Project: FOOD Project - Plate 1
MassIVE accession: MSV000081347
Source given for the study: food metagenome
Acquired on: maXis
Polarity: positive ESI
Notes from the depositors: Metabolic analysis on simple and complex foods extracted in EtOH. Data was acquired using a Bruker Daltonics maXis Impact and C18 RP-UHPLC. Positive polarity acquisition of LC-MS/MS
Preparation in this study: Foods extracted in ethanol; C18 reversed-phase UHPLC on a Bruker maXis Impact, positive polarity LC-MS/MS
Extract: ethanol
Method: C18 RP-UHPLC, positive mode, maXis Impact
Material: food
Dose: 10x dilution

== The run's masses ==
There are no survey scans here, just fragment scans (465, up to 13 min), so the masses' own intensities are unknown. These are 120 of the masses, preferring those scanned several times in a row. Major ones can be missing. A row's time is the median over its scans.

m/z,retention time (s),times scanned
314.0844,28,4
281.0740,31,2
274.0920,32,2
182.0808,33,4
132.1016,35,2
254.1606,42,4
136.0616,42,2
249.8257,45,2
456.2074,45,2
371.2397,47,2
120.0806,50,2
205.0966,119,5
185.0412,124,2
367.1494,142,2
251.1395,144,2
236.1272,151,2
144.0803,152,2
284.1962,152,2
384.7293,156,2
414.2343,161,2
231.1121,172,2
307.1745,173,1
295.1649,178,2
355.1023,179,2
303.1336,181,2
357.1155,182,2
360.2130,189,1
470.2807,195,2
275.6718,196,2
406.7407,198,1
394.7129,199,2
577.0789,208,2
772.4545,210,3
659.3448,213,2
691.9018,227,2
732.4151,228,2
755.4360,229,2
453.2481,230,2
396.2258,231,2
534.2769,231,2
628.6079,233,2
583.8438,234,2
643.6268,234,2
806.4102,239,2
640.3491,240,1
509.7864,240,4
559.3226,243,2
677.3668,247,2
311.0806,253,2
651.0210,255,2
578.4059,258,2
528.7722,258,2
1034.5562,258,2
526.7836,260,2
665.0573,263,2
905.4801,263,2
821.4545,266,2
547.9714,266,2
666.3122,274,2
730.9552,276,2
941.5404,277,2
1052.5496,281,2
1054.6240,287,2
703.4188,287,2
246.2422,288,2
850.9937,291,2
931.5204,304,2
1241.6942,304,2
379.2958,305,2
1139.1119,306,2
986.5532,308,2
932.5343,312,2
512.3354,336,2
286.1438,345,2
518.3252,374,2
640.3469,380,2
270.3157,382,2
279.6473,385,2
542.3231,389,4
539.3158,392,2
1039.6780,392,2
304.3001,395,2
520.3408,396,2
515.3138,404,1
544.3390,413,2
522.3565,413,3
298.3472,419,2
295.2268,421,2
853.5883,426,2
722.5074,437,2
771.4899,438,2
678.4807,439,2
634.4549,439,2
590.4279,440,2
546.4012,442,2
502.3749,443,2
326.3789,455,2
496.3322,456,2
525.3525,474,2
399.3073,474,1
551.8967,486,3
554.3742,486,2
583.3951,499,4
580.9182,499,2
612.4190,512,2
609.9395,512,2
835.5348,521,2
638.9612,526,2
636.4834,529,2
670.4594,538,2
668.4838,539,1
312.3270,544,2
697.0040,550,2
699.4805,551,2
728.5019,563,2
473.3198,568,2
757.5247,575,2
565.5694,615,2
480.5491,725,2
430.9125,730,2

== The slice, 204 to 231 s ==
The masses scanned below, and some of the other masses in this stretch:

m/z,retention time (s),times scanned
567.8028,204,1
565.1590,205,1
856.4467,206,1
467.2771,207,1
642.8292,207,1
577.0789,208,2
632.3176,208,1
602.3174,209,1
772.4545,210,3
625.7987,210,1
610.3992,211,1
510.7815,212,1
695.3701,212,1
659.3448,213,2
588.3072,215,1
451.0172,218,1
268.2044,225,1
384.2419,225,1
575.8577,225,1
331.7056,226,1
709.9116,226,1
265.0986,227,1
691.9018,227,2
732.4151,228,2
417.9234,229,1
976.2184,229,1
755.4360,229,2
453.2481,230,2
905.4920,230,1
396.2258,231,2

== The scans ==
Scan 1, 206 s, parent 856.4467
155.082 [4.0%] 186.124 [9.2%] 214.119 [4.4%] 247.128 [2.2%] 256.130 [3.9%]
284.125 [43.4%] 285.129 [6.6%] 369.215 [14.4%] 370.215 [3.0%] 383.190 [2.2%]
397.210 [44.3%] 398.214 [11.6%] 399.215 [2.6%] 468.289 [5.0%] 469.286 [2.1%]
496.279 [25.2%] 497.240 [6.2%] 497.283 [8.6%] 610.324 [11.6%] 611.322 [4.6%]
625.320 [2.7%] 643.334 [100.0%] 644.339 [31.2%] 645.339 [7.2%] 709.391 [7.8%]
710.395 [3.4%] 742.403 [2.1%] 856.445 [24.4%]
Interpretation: C37H62N9O14+; most likely C37H61N9O14 as [M+H]+. No structure assigned.
Fragment ions: 155.082 C7H11N2O2+; 186.124 C8H16N3O2+; 214.119 C9H16N3O3+; 856.445 C37H62N9O14+ (precursor)
Ranked candidates for C37H61N9O14 [M+H]+: CCC(C)C(NC(=O)C(CCC(=O)O)NC(=O)CNC(=O)C1CCCN1C(=O)C(NC(=O)C(N)CC(N)=O)C(C)C)C(=O)NC(C(=O)NC(CCC(=O)O)C(=O)O)C(C)C (in silico) 7%; CC(C)CC(NC(=O)C(CCC(=O)O)NC(=O)CNC(=O)C1CCCN1C(=O)C(NC(=O)C(N)CC(N)=O)C(C)C)C(=O)NC(C(=O)NC(CCC(=O)O)C(=O)O)C(C)C (in silico) 4%; not listed 89%

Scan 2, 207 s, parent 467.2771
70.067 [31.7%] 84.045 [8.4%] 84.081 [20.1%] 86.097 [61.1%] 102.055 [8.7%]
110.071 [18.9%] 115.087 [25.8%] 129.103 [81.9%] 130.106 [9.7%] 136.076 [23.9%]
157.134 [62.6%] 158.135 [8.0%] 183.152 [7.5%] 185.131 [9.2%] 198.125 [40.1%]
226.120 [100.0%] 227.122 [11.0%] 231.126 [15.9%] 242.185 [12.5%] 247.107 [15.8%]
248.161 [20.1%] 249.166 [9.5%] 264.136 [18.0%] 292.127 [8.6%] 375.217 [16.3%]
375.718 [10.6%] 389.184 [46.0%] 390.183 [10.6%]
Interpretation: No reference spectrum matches. Formula: undetermined. By mass alone: 157.134 C8H17N2O+, 136.076 C8H10NO+, 129.103 C6H13N2O+, 115.087 C5H11N2O+, 102.055 C4H8NO2+, 86.097 C5H12N+, 84.081 C5H10N+, 84.045 C4H6NO+. Often a marker: 136.076 (tyrosine immonium), 86.097 (leucine or isoleucine immonium), 84.081 (lysine or pipecolate immonium); isomers are possible.

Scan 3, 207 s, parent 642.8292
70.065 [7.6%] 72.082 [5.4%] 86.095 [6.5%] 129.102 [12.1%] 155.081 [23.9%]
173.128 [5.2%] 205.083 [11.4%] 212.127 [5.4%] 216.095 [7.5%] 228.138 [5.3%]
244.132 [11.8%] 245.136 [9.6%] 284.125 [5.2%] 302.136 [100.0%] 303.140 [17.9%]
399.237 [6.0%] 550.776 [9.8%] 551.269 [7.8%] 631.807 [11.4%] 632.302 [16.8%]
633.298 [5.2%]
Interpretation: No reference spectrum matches. Formula: undetermined. By mass alone: 86.095 C5H12N+, 70.065 C4H8N+.

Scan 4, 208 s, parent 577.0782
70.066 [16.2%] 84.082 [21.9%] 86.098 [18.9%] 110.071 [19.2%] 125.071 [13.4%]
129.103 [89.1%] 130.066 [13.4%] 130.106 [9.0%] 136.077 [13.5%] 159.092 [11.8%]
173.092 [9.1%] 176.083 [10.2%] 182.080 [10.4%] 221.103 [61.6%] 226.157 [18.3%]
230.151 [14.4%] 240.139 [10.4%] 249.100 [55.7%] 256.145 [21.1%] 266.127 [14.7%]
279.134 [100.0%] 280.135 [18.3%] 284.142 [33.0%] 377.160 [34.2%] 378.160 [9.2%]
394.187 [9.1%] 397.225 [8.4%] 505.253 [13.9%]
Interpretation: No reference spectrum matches. Formula: undetermined. By mass alone: 130.066 C9H8N+, 129.103 C6H13N2O+, 84.082 C5H10N+, 70.066 C4H8N+. Often a marker: 84.082 (lysine or pipecolate immonium), 70.066 (proline immonium); isomers are possible.

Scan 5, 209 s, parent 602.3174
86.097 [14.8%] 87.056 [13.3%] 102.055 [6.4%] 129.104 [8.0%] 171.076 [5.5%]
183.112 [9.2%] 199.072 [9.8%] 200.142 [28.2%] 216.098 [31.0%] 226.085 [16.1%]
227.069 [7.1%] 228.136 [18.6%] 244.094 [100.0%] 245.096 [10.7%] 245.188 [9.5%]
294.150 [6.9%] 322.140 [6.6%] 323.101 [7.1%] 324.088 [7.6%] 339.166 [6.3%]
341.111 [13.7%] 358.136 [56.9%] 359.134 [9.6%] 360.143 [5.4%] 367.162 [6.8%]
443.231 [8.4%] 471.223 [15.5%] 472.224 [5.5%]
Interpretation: Tentatively CC(C)CC(NC(=O)C(CC(C)C)NC(=O)C(CC(N)=O)NC(=O)C(CCC(=O)O)NC(=O)C(N)CC(N)=O)C(=O)O or a related isomer (C25H43N7O10, [M+H]+).
Fragment ions: 86.097 C5H12N+; 87.056 C3H7N2O+; 102.055 C4H8NO2+; 171.076 C7H11N2O3+; 183.112 C9H15N2O2+; 200.142 C14H18N+; 245.188 C12H25N2O3+; 341.111 C13H17N4O7+; 358.136 C13H20N5O7+; 359.134 C16H23O9+
Ranked candidates for C25H43N7O10 [M+H]+: CC(C)CC(NC(=O)C(CC(C)C)NC(=O)C(CC(N)=O)NC(=O)C(CCC(=O)O)NC(=O)C(N)CC(N)=O)C(=O)O 18%; CCC(C)C(NC(=O)C(CC(N)=O)NC(=O)C(CCC(=O)O)NC(=O)C(N)CC(N)=O)C(=O)NC(CC(C)C)C(=O)O (in silico) 3%; not listed 79%

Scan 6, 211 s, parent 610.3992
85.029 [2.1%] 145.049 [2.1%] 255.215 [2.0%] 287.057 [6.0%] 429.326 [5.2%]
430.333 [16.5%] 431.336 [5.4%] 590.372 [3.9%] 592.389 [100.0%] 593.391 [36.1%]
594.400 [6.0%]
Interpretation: C33H56NO9+; most likely C33H55NO9 as [M+H]+. No structure assigned.

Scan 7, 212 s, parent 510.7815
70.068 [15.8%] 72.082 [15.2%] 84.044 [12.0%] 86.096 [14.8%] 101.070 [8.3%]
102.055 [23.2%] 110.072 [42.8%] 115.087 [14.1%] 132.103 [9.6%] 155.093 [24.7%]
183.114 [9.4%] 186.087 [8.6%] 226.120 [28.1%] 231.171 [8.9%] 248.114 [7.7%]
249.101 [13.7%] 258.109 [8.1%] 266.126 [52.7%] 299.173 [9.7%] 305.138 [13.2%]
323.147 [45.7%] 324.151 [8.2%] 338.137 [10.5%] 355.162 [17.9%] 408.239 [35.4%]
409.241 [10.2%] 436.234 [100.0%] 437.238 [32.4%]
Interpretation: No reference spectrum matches. Formula: undetermined. By mass alone: 115.087 C5H11N2O+, 102.055 C4H8NO2+, 101.070 C4H9N2O+, 86.096 C5H12N+, 84.044 C4H6NO+, 72.082 C4H10N+.

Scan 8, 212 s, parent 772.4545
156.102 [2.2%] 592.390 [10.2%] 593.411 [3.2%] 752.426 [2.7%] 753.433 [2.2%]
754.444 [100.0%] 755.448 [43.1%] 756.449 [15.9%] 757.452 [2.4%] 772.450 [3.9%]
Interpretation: C39H66NO14+; most likely C39H65NO14 as [M+H]+. No structure assigned.

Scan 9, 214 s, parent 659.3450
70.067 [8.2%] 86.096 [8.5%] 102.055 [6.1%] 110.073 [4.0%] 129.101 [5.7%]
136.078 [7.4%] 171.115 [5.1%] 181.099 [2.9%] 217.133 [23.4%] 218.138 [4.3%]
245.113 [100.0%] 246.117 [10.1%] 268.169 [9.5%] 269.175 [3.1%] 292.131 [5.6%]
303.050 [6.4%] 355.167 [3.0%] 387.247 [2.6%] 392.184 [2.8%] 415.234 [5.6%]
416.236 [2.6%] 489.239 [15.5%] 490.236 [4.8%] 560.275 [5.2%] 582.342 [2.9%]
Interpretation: [M+H]+ of C32H46N6O9; probably CC(NC(=O)C(N)C(C)C)C(=O)N1CCCC1C(=O)NC(Cc1ccccc1)C(=O)N1CCCC1C(=O)NC(CCC(=O)O)C(=O)O or a near isomer.
Fragment ions: 86.096 C5H12N+; 102.055 C4H8NO2+; 129.101 C6H13N2O+; 217.133 C13H17N2O+; 268.169 C18H22NO+; 489.239 C29H33N2O5+

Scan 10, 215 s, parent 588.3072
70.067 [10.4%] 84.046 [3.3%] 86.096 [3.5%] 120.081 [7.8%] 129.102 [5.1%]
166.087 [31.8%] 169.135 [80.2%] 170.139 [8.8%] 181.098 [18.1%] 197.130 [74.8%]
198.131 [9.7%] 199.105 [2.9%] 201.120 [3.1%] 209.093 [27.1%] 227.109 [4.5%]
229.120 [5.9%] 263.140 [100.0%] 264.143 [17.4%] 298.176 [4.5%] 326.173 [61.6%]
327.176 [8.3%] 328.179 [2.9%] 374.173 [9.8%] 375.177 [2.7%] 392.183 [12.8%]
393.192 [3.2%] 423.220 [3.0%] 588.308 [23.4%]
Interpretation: [M+H]+ of C29H41N5O8; probably CC(C)C(NC(=O)C1CCCN1)C(=O)NC(CCC(=O)O)C(=O)N1CCCC1C(=O)NC(Cc1ccccc1)C(=O)O or a near isomer.
Fragment ions: 120.081 C8H10N+; 129.102 C6H13N2O+; 166.087 C9H12NO2+; 169.135 C9H17N2O+; 181.098 C9H13N2O2+; 197.130 C10H17N2O2+; 209.093 C10H13N2O3+; 263.140 C14H19N2O3+; 298.176 C14H24N3O4+; 374.173 C19H24N3O5+; 588.308 C29H42N5O8+ (precursor)

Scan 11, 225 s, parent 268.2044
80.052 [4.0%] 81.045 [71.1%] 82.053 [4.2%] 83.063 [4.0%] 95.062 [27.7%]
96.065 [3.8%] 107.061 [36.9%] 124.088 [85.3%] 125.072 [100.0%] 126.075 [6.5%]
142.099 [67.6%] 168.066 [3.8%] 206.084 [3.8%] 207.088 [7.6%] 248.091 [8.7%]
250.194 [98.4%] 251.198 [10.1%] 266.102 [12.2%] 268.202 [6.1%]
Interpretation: [M+H]+ of C14H25N3O2; best candidate, uncertain: CCCCCCCC(=O)NC(CO)Cc1cnc[nH]1.
Fragment ions: 81.045 C4H5N2+; 107.061 C6H7N2+; 124.088 C6H10N3+; 125.072 C6H9N2O+; 268.202 C14H26N3O2+ (precursor)
Ranked candidates for C14H25N3O2 [M+H]+: CCCCCCCC(=O)NC(CO)Cc1cnc[nH]1 64%; not listed 36%

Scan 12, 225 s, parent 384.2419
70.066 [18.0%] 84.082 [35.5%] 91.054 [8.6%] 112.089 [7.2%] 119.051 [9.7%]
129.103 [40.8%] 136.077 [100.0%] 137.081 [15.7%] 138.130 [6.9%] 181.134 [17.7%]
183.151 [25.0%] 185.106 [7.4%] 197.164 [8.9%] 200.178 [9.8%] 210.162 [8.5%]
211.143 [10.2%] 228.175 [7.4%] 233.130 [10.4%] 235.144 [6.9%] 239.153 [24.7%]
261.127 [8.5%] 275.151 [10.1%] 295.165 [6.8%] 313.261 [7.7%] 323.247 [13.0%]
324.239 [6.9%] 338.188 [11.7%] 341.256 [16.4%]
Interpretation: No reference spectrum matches. Formula: undetermined. By mass alone: 136.077 C8H10NO+, 129.103 C6H13N2O+, 91.054 C7H7+, 70.066 C4H8N+. Often a marker: 136.077 (tyrosine immonium), 70.066 (proline immonium); isomers are possible.

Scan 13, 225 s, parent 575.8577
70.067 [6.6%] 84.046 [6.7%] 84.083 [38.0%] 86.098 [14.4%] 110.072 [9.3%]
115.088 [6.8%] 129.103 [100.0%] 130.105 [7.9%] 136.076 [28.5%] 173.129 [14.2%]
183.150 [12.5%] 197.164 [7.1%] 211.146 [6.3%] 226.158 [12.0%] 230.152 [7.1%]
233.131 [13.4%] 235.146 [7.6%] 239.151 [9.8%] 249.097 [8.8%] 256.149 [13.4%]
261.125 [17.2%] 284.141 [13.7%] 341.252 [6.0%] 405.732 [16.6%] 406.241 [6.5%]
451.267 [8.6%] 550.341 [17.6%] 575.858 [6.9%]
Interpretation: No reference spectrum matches. Formula: undetermined. By mass alone: 136.076 C8H10NO+, 129.103 C6H13N2O+, 115.088 C5H11N2O+. Often a marker: 136.076 (tyrosine immonium); isomers are possible.

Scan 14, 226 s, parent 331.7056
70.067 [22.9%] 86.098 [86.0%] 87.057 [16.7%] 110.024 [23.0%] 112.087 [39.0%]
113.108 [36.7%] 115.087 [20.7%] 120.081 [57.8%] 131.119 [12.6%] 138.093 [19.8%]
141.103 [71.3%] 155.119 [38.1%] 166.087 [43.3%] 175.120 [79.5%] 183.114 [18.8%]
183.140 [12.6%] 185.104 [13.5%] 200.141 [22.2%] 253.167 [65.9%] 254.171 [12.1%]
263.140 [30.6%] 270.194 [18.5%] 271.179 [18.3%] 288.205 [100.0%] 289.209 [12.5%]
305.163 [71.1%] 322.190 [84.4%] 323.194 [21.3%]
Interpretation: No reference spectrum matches. Formula: undetermined. By mass alone: 131.119 C6H15N2O+, 120.081 C8H10N+, 115.087 C5H11N2O+, 113.108 C6H13N2+, 110.024 C5H4NO2+, 86.098 C5H12N+. Often a marker: 120.081 (phenylalanine immonium), 86.098 (leucine or isoleucine immonium); isomers are possible.

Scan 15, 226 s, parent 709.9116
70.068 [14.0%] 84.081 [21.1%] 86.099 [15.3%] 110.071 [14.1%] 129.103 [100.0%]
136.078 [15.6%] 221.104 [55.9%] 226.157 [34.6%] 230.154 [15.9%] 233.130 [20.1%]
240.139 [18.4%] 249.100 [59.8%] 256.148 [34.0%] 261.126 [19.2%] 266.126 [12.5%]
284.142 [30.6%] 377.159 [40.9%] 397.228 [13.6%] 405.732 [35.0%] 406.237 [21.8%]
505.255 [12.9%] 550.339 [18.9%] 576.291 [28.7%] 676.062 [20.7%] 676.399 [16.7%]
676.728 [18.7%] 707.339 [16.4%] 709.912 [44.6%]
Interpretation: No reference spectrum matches. Formula: undetermined. By mass alone: 84.081 C5H10N+. Often a marker: 84.081 (lysine or pipecolate immonium); isomers are possible.

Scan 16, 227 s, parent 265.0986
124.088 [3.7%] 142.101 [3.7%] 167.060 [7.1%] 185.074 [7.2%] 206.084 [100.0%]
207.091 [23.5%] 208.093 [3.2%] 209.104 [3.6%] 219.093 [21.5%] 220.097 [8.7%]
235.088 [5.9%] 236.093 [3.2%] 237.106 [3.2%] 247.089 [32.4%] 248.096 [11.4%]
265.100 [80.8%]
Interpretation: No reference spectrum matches. Formula: undetermined. Precursor loses H2O to 247.089, CH2O2 to 219.093.

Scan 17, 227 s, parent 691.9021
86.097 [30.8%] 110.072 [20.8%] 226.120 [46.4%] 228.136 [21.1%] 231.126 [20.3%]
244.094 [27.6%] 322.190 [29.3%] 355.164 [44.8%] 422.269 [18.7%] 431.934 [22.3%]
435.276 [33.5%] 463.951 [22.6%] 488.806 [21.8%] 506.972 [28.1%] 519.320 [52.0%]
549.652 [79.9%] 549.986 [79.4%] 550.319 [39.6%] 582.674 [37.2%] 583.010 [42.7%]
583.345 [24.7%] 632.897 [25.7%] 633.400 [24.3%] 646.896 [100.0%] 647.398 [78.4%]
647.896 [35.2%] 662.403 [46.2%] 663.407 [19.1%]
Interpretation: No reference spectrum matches. Formula: undetermined. By mass alone: 86.097 C5H12N+. Often a marker: 86.097 (leucine or isoleucine immonium); isomers are possible.

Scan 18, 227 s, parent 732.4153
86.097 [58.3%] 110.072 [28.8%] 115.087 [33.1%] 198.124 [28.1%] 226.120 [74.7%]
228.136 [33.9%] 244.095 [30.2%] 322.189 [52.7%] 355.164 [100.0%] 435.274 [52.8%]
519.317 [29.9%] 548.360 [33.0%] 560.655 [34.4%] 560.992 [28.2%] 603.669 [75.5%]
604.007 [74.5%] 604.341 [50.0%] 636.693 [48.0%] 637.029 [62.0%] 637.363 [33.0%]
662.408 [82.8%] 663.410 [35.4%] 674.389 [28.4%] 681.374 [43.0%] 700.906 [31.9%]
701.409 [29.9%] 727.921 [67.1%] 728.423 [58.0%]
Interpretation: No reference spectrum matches. Formula: undetermined. By mass alone: 115.087 C5H11N2O+, 86.097 C5H12N+. Often a marker: 86.097 (leucine or isoleucine immonium); isomers are possible.

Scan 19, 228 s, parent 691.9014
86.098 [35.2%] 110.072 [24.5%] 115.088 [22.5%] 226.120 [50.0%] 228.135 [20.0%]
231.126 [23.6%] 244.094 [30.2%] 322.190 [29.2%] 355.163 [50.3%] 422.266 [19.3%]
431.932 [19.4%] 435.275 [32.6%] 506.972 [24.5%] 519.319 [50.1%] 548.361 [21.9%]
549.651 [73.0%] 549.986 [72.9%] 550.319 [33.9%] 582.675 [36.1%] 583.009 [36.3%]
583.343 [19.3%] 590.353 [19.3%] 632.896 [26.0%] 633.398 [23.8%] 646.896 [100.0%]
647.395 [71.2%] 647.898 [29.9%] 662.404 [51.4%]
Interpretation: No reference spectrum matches. Formula: undetermined. By mass alone: 115.088 C5H11N2O+, 86.098 C5H12N+. Often a marker: 86.098 (leucine or isoleucine immonium); isomers are possible.

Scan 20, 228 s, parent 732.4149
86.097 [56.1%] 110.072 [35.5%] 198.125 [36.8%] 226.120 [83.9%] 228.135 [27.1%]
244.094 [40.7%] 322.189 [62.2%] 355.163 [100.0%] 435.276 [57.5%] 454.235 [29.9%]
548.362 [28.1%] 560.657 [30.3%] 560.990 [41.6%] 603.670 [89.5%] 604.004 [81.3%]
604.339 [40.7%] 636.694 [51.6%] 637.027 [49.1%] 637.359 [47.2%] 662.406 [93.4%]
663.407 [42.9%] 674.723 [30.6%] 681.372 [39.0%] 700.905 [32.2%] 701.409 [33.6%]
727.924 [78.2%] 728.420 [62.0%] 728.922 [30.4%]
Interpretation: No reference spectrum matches. Formula: undetermined. By mass alone: 86.097 C5H12N+. Often a marker: 86.097 (leucine or isoleucine immonium); isomers are possible.

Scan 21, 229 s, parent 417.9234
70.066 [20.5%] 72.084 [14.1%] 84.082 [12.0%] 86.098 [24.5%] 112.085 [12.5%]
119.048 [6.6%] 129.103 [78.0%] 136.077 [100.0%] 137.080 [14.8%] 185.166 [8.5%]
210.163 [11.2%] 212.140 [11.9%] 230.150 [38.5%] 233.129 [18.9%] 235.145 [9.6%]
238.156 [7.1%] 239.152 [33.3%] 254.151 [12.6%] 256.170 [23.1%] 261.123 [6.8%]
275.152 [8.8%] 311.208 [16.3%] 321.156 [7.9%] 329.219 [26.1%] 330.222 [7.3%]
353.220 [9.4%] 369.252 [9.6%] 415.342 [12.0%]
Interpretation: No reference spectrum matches. Formula: undetermined. By mass alone: 136.077 C8H10NO+, 129.103 C6H13N2O+, 84.082 C5H10N+, 70.066 C4H8N+. Often a marker: 136.077 (tyrosine immonium), 70.066 (proline immonium); isomers are possible.

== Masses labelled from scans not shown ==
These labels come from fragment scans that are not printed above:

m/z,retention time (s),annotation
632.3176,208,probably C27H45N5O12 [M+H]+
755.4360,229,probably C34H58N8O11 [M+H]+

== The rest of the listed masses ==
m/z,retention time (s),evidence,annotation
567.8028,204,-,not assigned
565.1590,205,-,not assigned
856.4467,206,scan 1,probably C37H61N9O14 [M+H]+
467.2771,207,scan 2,not assigned
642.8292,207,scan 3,not assigned
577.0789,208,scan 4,not assigned
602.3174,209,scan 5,"tentatively CC(C)CC(NC(=O)C(CC(C)C)NC(=O)C(CC(N)=O)NC(=O)C(CCC(=O)O)NC(=O)C(N)CC(N)=O)C(=O)O or an isomer, C25H43N7O10 [M+H]+"
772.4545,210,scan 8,probably C39H65NO14 [M+H]+
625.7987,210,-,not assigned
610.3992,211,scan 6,probably C33H55NO9 [M+H]+
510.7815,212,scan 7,not assigned
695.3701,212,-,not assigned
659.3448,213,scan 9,"likely CC(NC(=O)C(N)C(C)C)C(=O)N1CCCC1C(=O)NC(Cc1ccccc1)C(=O)N1CCCC1C(=O)NC(CCC(=O)O)C(=O)O or an isomer, C32H46N6O9 [M+H]+"
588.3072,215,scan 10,"likely CC(C)C(NC(=O)C1CCCN1)C(=O)NC(CCC(=O)O)C(=O)N1CCCC1C(=O)NC(Cc1ccccc1)C(=O)O or an isomer, C29H41N5O8 [M+H]+"
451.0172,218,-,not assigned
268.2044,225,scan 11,"tentatively CCCCCCCC(=O)NC(CO)Cc1cnc[nH]1, C14H25N3O2 [M+H]+"
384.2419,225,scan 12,not assigned
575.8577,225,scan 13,not assigned
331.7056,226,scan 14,not assigned
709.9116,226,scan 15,not assigned
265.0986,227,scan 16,not assigned
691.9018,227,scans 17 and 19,not assigned
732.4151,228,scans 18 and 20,not assigned
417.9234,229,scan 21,not assigned
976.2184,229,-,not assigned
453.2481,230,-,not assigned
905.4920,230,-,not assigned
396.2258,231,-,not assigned